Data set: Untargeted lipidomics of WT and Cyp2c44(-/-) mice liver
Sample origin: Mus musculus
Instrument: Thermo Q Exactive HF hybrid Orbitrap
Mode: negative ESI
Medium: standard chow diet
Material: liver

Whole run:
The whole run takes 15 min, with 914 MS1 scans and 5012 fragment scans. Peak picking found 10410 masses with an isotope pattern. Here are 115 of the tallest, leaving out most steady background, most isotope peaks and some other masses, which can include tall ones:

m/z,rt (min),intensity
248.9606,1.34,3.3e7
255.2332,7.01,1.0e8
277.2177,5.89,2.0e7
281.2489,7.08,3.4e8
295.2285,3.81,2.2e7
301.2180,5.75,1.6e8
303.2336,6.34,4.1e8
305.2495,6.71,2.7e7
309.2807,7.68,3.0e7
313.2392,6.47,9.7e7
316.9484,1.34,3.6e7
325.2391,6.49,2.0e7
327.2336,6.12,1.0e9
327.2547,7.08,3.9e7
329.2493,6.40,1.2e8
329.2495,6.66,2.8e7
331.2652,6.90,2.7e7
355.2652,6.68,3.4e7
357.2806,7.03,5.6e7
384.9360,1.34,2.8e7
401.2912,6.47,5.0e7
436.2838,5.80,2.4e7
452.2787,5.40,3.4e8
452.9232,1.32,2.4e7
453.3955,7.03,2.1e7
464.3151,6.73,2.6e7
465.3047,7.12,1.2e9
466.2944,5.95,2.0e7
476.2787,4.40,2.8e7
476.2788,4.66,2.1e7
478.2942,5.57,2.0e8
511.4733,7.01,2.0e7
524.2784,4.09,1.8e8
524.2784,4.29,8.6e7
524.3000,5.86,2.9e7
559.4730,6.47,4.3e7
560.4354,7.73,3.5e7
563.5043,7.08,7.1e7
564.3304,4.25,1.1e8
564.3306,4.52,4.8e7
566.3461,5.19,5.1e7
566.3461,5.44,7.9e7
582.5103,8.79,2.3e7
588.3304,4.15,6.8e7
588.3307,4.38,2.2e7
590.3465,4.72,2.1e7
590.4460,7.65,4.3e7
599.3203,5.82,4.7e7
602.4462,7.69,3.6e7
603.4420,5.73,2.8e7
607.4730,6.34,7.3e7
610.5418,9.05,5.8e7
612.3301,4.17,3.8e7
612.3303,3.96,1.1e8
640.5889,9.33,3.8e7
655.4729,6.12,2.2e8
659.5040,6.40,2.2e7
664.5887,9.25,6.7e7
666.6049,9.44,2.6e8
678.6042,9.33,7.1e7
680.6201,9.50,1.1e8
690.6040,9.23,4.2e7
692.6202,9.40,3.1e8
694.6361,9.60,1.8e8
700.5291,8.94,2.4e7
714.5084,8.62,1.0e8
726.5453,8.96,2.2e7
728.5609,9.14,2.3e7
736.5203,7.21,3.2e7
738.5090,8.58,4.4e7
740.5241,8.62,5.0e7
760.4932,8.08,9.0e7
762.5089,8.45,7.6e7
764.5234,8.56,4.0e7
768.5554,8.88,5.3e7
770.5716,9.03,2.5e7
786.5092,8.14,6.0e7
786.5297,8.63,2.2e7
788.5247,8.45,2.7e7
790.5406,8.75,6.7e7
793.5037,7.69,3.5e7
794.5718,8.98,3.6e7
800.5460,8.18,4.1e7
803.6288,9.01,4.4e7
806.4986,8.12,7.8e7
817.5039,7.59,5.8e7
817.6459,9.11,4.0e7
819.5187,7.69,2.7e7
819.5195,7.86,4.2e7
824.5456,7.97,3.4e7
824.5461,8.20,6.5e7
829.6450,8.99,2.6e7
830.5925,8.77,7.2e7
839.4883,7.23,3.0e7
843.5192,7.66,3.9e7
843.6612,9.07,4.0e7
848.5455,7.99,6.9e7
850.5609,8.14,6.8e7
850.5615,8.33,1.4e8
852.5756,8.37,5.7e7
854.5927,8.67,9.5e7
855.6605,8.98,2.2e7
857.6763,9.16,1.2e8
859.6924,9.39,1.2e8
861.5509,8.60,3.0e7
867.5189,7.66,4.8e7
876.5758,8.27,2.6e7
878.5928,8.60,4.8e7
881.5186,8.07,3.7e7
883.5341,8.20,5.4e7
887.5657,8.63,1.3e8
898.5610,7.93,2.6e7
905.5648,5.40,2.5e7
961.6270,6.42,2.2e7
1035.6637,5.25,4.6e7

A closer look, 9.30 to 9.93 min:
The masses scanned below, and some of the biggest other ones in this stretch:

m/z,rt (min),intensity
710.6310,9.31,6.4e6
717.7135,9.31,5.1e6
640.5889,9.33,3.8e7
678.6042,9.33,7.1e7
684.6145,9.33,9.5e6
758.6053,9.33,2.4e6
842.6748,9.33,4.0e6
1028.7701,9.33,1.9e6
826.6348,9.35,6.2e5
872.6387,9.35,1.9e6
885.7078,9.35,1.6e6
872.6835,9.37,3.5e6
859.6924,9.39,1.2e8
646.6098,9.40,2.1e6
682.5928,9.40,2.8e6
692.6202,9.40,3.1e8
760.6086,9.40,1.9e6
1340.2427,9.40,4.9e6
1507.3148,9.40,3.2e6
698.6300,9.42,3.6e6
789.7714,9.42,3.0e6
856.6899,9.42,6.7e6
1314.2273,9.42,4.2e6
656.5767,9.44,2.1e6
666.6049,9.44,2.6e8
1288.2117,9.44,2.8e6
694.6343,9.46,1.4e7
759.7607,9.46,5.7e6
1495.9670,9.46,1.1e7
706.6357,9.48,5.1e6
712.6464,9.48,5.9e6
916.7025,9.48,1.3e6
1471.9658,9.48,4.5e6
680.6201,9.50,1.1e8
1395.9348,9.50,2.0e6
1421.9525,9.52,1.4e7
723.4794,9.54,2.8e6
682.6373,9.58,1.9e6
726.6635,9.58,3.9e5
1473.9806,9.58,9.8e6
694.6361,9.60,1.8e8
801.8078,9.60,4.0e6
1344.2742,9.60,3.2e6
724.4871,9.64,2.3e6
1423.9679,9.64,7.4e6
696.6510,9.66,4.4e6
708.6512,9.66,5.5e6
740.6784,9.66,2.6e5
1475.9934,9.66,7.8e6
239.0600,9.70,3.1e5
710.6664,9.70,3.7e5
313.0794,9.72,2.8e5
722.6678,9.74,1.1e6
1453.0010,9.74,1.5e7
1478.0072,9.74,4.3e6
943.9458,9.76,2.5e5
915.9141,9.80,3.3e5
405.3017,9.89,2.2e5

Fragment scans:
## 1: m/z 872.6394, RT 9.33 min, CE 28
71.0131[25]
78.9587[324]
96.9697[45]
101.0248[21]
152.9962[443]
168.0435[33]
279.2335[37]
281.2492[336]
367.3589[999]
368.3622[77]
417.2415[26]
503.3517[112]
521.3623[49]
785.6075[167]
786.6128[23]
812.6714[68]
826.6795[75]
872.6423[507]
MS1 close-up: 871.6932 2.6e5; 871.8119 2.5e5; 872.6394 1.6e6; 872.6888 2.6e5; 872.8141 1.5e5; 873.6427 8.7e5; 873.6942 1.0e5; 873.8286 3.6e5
PS 18:1_24:0, C48H92NO10P, [M-H]-; phosphatidylserine by its class-specific fragments.
Fragment ions:
  78.9587 = O3P-
  96.9697 = H2O4P-
  152.9962 = C3H6O5P-
  281.2492 = C18H33O2-
  367.3589 = C24H47O2-
  503.3517 = C27H52O6P-
  521.3623 = C27H54O7P-
  785.6075 = C45H86O8P- loss of C3H5NO2
  872.6423 = C48H91NO10P- precursor

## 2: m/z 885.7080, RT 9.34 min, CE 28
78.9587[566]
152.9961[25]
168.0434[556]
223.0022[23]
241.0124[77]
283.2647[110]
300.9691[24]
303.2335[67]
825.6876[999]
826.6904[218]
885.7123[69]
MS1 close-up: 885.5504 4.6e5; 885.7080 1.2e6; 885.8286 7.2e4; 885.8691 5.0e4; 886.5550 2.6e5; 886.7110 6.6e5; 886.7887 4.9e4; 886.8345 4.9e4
SM 44:2;O2, C49H97N2O6P, [M+HCOO]-; sphingomyelin by its class-specific fragments.
Fragment ions:
  78.9587 = O3P-
  168.0434 = C4H11NO4P-
  241.0124 = C6H10O8P-
  283.2647 = C18H35O2-
  303.2335 = C20H31O2-
  825.6876 = C48H94N2O6P- loss of C2H4O2
  885.7123 = C50H98N2O8P- precursor

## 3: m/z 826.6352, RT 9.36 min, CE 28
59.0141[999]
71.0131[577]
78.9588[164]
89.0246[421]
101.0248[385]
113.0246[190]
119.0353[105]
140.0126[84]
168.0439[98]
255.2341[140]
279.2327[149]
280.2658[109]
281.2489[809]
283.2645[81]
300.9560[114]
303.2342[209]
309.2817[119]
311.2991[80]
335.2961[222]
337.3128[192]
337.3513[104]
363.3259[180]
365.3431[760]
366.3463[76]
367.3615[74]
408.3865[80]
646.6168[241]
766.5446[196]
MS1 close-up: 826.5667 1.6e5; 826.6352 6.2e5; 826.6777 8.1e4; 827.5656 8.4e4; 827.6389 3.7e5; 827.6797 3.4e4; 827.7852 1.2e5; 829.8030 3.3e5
[M-H]- of PE 18:1_24:1, C47H90NO8P (rule-based lipid annotation).
Fragment ions:
  59.0141 = C2H3O2-
  71.0131 = C3H3O2-
  78.9588 = O3P-
  89.0246 = C3H5O3-
  101.0248 = C4H5O3-
  113.0246 = C5H5O3-
  119.0353 = C4H7O4-
  140.0126 = C2H7NO4P-
  168.0439 = C4H11NO4P-
  255.2341 = C16H31O2-
  279.2327 = C18H31O2-
  280.2658 = C18H34NO-
  281.2489 = C18H33O2-
  283.2645 = C18H35O2-
  303.2342 = C20H31O2-
  309.2817 = C20H37O2-
  335.2961 = C22H39O2-
  337.3128 = C22H41O2-
  363.3259 = C24H43O2-
  365.3431 = C24H45O2-
  408.3865 = C26H50NO2-
  646.6168 = C42H80NO3-

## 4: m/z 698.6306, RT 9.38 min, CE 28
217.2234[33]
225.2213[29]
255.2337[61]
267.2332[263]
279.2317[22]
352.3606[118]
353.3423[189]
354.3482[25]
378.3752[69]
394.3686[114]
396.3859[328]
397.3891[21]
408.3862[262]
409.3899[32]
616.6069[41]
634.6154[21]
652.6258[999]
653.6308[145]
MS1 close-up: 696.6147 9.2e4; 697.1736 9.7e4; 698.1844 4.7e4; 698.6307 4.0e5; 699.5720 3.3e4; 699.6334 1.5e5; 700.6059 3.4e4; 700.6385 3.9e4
Composition C42H84NO6-; not identified further. (p = 1.00). Likely class: Sphingolipids.
Fragment ions:
  255.2337 = C16H31O2-
  267.2332 = C17H31O2-
  353.3423 = C23H45O2-
  378.3752 = C25H48NO-
  394.3686 = C25H48NO2-
  396.3859 = C25H50NO2-
  408.3862 = C26H50NO2-
  616.6069 = C41H78NO2-
  652.6258 = C41H82NO4- loss of CH2O2

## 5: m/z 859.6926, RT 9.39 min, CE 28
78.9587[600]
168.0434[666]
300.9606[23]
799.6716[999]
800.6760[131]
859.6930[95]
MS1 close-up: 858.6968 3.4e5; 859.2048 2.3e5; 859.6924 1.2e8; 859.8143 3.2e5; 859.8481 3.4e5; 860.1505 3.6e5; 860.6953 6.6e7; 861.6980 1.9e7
SM 42:1;O2, C47H95N2O6P, [M+HCOO]-; sphingomyelin by its class-specific fragments.
Fragment ions:
  78.9587 = O3P-
  168.0434 = C4H11NO4P-
  799.6716 = C46H92N2O6P- loss of C2H4O2
  859.6930 = C48H96N2O8P- precursor

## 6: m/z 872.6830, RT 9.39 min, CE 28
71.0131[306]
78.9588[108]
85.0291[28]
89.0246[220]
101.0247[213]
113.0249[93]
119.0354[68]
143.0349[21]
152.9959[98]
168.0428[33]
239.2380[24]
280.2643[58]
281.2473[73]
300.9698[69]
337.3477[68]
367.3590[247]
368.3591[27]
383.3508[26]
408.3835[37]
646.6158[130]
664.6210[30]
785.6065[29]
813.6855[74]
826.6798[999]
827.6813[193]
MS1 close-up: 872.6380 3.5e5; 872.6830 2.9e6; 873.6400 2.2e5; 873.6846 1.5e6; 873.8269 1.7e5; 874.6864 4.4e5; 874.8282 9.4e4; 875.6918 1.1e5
Composition C49H94NO11-; not identified further. (p = 0.98).
Fragment ions:
  71.0131 = C3H3O2-
  89.0246 = C3H5O3-
  101.0247 = C4H5O3-
  113.0249 = C5H5O3-
  119.0354 = C4H7O4-
  280.2643 = C18H34NO-
  337.3477 = C23H45O-
  367.3590 = C24H47O2-
  646.6158 = C42H80NO3-
  813.6855 = C48H93O9- loss of CHNO2
  826.6798 = C48H92NO9- loss of CH2O2

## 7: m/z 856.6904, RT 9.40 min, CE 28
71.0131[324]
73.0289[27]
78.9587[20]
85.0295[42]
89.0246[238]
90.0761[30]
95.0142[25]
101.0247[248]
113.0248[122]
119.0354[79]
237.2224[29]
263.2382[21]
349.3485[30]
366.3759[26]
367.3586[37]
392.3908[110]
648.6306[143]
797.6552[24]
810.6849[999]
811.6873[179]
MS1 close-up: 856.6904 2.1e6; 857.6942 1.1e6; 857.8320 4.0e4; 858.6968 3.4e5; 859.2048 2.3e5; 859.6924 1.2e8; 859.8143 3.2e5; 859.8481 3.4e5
Composition C49H94NO10-; not identified further. (p = 0.99).
Fragment ions:
  71.0131 = C3H3O2-
  85.0295 = C4H5O2-
  89.0246 = C3H5O3-
  101.0247 = C4H5O3-
  113.0248 = C5H5O3-
  119.0354 = C4H7O4-
  392.3908 = C26H50NO-
  648.6306 = C42H82NO3-
  810.6849 = C48H92NO8- loss of CH2O2

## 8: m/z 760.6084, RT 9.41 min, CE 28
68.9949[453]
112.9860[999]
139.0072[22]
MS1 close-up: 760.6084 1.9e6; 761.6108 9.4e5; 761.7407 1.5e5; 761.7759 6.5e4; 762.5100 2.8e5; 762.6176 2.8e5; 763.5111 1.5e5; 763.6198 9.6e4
Composition C44H83NNaO7-; not identified further. This ion alone may not settle the call. (p = 0.97).
Fragment ions:
  112.9860 = C2H2NaO4-

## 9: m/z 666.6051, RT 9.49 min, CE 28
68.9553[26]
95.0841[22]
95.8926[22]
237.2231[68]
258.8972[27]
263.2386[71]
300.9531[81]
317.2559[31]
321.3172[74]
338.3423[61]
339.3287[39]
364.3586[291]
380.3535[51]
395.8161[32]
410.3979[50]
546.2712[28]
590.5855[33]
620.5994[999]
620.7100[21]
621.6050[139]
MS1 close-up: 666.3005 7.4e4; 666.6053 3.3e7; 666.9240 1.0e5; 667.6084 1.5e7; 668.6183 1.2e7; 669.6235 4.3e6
Composition C41H80NO5-; not identified further. (p = 1.00). Likely class: Sphingolipids.
Fragment ions:
  237.2231 = C16H29O-
  263.2386 = C18H31O-
  321.3172 = C22H41O-
  338.3423 = C22H44NO-
  364.3586 = C24H46NO-
  380.3535 = C24H46NO2-
  620.5994 = C40H78NO3- loss of CH2O2

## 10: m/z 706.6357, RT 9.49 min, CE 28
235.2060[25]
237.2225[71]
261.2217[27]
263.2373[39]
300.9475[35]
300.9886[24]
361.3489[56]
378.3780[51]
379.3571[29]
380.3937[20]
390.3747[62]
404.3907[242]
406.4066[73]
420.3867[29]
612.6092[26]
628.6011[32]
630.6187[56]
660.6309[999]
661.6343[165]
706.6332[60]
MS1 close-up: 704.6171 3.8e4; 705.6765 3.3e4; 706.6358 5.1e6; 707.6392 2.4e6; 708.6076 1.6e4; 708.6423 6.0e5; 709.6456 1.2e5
Composition C44H84NO5-; not identified further. (p = 1.00). Likely class: Sphingolipids.
Fragment ions:
  237.2225 = C16H29O-
  361.3489 = C25H45O-
  390.3747 = C26H48NO-
  404.3907 = C27H50NO-
  406.4066 = C27H52NO-
  630.6187 = C42H80NO2- loss of C2H4O3
  660.6309 = C43H82NO3- loss of CH2O2
  706.6332 = C44H84NO5- precursor

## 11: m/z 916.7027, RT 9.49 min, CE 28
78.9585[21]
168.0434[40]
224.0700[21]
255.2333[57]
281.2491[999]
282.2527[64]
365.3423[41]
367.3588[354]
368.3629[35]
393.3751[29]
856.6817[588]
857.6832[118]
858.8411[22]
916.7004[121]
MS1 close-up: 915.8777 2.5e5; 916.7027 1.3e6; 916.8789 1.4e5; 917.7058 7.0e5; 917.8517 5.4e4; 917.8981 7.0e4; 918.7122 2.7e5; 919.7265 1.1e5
Fragments are those of a phosphatidylcholine. Mass fits PC 18:1_24:0, C50H98NO8P, as [M+HCOO]-.
Fragment ions:
  168.0434 = C4H11NO4P-
  255.2333 = C16H31O2-
  281.2491 = C18H33O2-
  365.3423 = C24H45O2-
  367.3588 = C24H47O2-
  856.6817 = C49H95NO8P- loss of C2H4O2
  916.7004 = C51H99NO10P- precursor

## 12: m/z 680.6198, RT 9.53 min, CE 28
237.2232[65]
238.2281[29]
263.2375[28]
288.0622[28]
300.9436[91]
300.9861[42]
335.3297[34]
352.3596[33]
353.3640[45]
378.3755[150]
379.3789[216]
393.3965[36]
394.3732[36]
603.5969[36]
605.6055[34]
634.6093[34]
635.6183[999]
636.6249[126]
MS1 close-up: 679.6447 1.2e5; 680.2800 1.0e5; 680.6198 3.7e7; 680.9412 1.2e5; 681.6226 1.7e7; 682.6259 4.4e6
Composition C42H82NO5-; not identified further. A better scan would help confirm this.

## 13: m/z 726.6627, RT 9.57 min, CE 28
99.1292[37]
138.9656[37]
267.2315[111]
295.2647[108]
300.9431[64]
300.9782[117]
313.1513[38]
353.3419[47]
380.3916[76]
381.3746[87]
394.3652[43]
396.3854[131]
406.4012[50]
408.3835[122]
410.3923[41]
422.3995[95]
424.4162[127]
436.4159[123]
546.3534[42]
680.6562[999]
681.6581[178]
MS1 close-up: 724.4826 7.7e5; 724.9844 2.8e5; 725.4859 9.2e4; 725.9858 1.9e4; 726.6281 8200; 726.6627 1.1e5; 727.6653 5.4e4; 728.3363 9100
Composition C44H88NO6-; not identified further. (p = 1.00). Likely class: Sphingolipids.
Fragment ions:
  295.2647 = C19H35O2-
  353.3419 = C23H45O2-
  380.3916 = C25H50NO-
  381.3746 = C25H49O2-
  396.3854 = C25H50NO2-
  408.3835 = C26H50NO2-
  422.3995 = C27H52NO2-
  424.4162 = C27H54NO2-
  436.4159 = C28H54NO2-
  680.6562 = C43H86NO4- loss of CH2O2

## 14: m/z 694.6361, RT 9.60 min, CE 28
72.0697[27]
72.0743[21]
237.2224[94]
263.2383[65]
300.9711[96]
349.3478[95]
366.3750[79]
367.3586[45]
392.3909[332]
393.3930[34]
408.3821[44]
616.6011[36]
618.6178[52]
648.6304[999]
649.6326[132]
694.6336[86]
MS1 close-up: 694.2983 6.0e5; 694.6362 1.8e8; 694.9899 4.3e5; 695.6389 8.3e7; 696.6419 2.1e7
Composition C43H84NO5-; not identified further. (p = 1.00). Likely class: Sphingolipids.
Fragment ions:
  237.2224 = C16H29O-
  263.2383 = C18H31O-
  349.3478 = C24H45O-
  366.3750 = C24H48NO-
  367.3586 = C24H47O2-
  392.3909 = C26H50NO-
  618.6178 = C41H80NO2- loss of C2H4O3
  648.6304 = C42H82NO3- loss of CH2O2
  694.6336 = C43H84NO5- precursor

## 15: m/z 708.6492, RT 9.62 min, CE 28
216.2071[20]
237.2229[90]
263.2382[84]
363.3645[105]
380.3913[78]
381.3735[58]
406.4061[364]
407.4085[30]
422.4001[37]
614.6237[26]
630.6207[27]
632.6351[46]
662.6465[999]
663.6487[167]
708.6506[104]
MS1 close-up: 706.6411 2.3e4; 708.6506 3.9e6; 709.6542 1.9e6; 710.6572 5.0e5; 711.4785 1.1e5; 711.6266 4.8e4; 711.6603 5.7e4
Composition C44H86NO5-; not identified further. (p = 1.00). Likely class: Sphingolipids.
Fragment ions:
  237.2229 = C16H29O-
  263.2382 = C18H31O-
  363.3645 = C25H47O-
  380.3913 = C25H50NO-
  381.3735 = C25H49O2-
  406.4061 = C27H52NO-
  632.6351 = C42H82NO2- loss of C2H4O3
  662.6465 = C43H84NO3- loss of CH2O2
  708.6506 = C44H86NO5- precursor

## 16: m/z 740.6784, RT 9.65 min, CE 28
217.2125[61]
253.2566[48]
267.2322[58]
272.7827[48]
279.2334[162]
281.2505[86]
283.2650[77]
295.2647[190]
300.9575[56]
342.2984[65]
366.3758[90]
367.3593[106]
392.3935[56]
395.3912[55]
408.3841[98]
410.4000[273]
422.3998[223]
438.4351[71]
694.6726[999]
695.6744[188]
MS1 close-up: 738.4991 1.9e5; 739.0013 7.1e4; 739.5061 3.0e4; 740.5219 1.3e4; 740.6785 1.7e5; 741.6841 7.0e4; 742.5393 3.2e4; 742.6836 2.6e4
Composition C45H90NO6-; not identified further. (p = 1.00). Likely class: Sphingolipids.
Fragment ions:
  267.2322 = C17H31O2-
  279.2334 = C18H31O2-
  283.2650 = C18H35O2-
  295.2647 = C19H35O2-
  366.3758 = C24H48NO-
  367.3593 = C24H47O2-
  395.3912 = C26H51O2-
  408.3841 = C26H50NO2-
  410.4000 = C26H52NO2-
  422.3998 = C27H52NO2-
  694.6726 = C44H88NO4- loss of CH2O2

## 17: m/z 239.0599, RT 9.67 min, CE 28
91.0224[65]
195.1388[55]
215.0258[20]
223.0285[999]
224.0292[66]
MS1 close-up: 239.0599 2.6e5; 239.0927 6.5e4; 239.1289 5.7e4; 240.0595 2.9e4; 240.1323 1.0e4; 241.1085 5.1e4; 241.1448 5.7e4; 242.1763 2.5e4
Candidate ion formulas, none certain: C8H15O6S-, score 0.84; C11H12ClN2O2-, score 0.13. Top candidate: [M-H]- of C8H16O6S. Under C8H15O6S-: peaks explained: 223.0285 C7H11O6S-, 91.0224 C3H7OS-.

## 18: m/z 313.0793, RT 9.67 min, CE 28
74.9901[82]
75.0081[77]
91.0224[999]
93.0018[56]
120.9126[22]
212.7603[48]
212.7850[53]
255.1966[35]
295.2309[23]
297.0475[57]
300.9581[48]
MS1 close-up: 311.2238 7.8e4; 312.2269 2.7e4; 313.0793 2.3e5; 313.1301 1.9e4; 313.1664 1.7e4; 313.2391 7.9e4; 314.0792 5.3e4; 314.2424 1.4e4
Candidate ion formulas, none certain: C11H21O6S2-, score 0.10.

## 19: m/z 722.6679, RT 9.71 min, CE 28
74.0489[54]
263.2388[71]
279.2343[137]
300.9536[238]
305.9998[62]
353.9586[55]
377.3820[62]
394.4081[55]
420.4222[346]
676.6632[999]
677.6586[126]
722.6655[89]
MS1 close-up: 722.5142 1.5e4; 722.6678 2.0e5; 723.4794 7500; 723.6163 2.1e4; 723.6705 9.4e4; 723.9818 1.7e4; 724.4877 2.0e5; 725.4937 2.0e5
Composition C45H88NO5-; not identified further. (p = 1.00). Likely class: Sphingolipids.
Fragment ions:
  263.2388 = C18H31O-
  279.2343 = C18H31O2-
  420.4222 = C28H54NO-
  676.6632 = C44H86NO3- loss of CH2O2
  722.6655 = C45H88NO5- precursor

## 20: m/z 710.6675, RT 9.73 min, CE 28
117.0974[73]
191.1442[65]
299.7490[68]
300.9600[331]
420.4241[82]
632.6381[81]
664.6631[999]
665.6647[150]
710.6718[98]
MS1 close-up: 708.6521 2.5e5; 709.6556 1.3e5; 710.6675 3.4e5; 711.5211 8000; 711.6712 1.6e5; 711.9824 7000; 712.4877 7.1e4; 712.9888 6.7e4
Composition C44H88NO5-; not identified further. (p = 1.00). Likely class: Sphingolipids.
Fragment ions:
  191.1442 = C13H19O-
  632.6381 = C42H82NO2- loss of C2H6O3
  664.6631 = C43H86NO3- loss of CH2O2
  710.6718 = C44H88NO5- precursor

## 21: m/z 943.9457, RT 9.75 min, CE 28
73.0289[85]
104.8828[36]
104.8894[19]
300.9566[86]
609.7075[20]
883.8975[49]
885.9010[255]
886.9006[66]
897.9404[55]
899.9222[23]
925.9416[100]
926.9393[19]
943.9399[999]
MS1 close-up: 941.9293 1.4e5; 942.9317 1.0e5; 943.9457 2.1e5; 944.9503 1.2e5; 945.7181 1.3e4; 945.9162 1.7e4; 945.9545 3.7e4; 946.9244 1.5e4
Precursor loses CH2O2 to 897.9404. Fragments with one fitting formula: 73.0289 C3H5O2-.

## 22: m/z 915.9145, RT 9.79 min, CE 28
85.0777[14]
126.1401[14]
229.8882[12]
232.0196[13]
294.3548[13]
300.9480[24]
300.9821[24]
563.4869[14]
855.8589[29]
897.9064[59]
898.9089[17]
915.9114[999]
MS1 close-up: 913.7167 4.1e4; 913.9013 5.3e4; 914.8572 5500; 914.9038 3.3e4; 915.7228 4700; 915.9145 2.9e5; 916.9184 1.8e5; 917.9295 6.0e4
Precursor loses H2O to 897.9064. Fragments with one fitting formula: 85.0777 C4H9N2-.

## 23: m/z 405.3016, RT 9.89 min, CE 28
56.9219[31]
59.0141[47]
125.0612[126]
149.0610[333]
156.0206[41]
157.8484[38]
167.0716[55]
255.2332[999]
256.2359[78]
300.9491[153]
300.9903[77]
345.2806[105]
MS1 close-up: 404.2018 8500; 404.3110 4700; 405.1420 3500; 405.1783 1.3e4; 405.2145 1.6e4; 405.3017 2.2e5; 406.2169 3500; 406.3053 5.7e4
Composition C25H41O4-; not identified further. (p = 0.99).
Fragment ions:
  59.0141 = C2H3O2-
  125.0612 = C7H9O2-
  149.0610 = C9H9O2-
  167.0716 = C9H11O3-
  255.2332 = C16H31O2-
  345.2806 = C23H37O2- loss of C2H4O2

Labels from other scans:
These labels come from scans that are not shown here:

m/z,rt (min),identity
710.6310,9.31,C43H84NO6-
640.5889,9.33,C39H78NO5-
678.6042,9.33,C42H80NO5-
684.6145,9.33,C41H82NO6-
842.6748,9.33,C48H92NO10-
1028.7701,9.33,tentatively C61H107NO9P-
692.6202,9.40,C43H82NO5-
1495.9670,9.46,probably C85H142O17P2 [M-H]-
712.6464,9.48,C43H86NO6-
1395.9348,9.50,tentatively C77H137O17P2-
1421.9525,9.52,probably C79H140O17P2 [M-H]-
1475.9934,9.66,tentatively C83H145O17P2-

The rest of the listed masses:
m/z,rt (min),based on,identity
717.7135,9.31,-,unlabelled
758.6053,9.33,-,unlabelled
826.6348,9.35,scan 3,"PE 18:1_24:1, C47H90NO8P [M-H]-"
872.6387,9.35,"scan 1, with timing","PS 18:1_24:0, C48H92NO10P [M-H]-, though it may just be [M+HCOO]- of the molecule that gives 826.6348 (PE 18:1_24:1)"
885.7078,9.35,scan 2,"SM 44:2;O2, C49H97N2O6P [M+HCOO]-"
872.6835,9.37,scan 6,C49H94NO11-
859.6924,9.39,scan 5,"SM 42:1;O2, C47H95N2O6P [M+HCOO]-"
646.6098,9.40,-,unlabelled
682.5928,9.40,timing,probably [M+Cl]- of the molecule that gives 692.6202 (C42H81NO3)
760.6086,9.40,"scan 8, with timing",probably [M+HCOO+HCOONa]- of the molecule that gives 692.6202 (C42H81NO3)
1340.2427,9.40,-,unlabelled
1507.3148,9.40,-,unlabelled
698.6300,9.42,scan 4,C42H84NO6-
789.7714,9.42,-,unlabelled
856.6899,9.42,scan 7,C49H94NO10-
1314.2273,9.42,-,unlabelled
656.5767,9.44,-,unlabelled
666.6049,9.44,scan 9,C41H80NO5-
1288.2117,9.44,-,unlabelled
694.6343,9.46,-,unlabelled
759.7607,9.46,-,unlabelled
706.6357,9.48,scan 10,C44H84NO5-
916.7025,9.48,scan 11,"PC 18:1_24:0, C50H98NO8P [M+HCOO]-"
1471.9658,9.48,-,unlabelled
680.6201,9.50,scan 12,probably C42H82NO5-
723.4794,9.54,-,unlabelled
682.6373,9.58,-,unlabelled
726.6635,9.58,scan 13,C44H88NO6-
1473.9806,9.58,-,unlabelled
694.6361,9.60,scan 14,C43H84NO5-
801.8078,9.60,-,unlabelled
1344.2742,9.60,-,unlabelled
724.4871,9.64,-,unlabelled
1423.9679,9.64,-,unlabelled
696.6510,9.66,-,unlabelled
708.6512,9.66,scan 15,C44H86NO5-
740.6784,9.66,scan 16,C45H90NO6-
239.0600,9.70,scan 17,unlabelled
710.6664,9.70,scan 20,C44H88NO5-
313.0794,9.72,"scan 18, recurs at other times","unlabelled (perhaps background, or a peak's tail)"
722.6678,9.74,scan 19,C45H88NO5-
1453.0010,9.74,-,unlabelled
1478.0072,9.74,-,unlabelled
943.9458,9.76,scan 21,unlabelled
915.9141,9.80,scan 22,unlabelled
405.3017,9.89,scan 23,C25H41O4-

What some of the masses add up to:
- At 9.40 min, 3 masses probably come from one molecule, C42H81NO3: 692.6202 [M+HCOO]-, 682.5928 [M+Cl]- and 760.6086 [M+HCOO+HCOONa]-.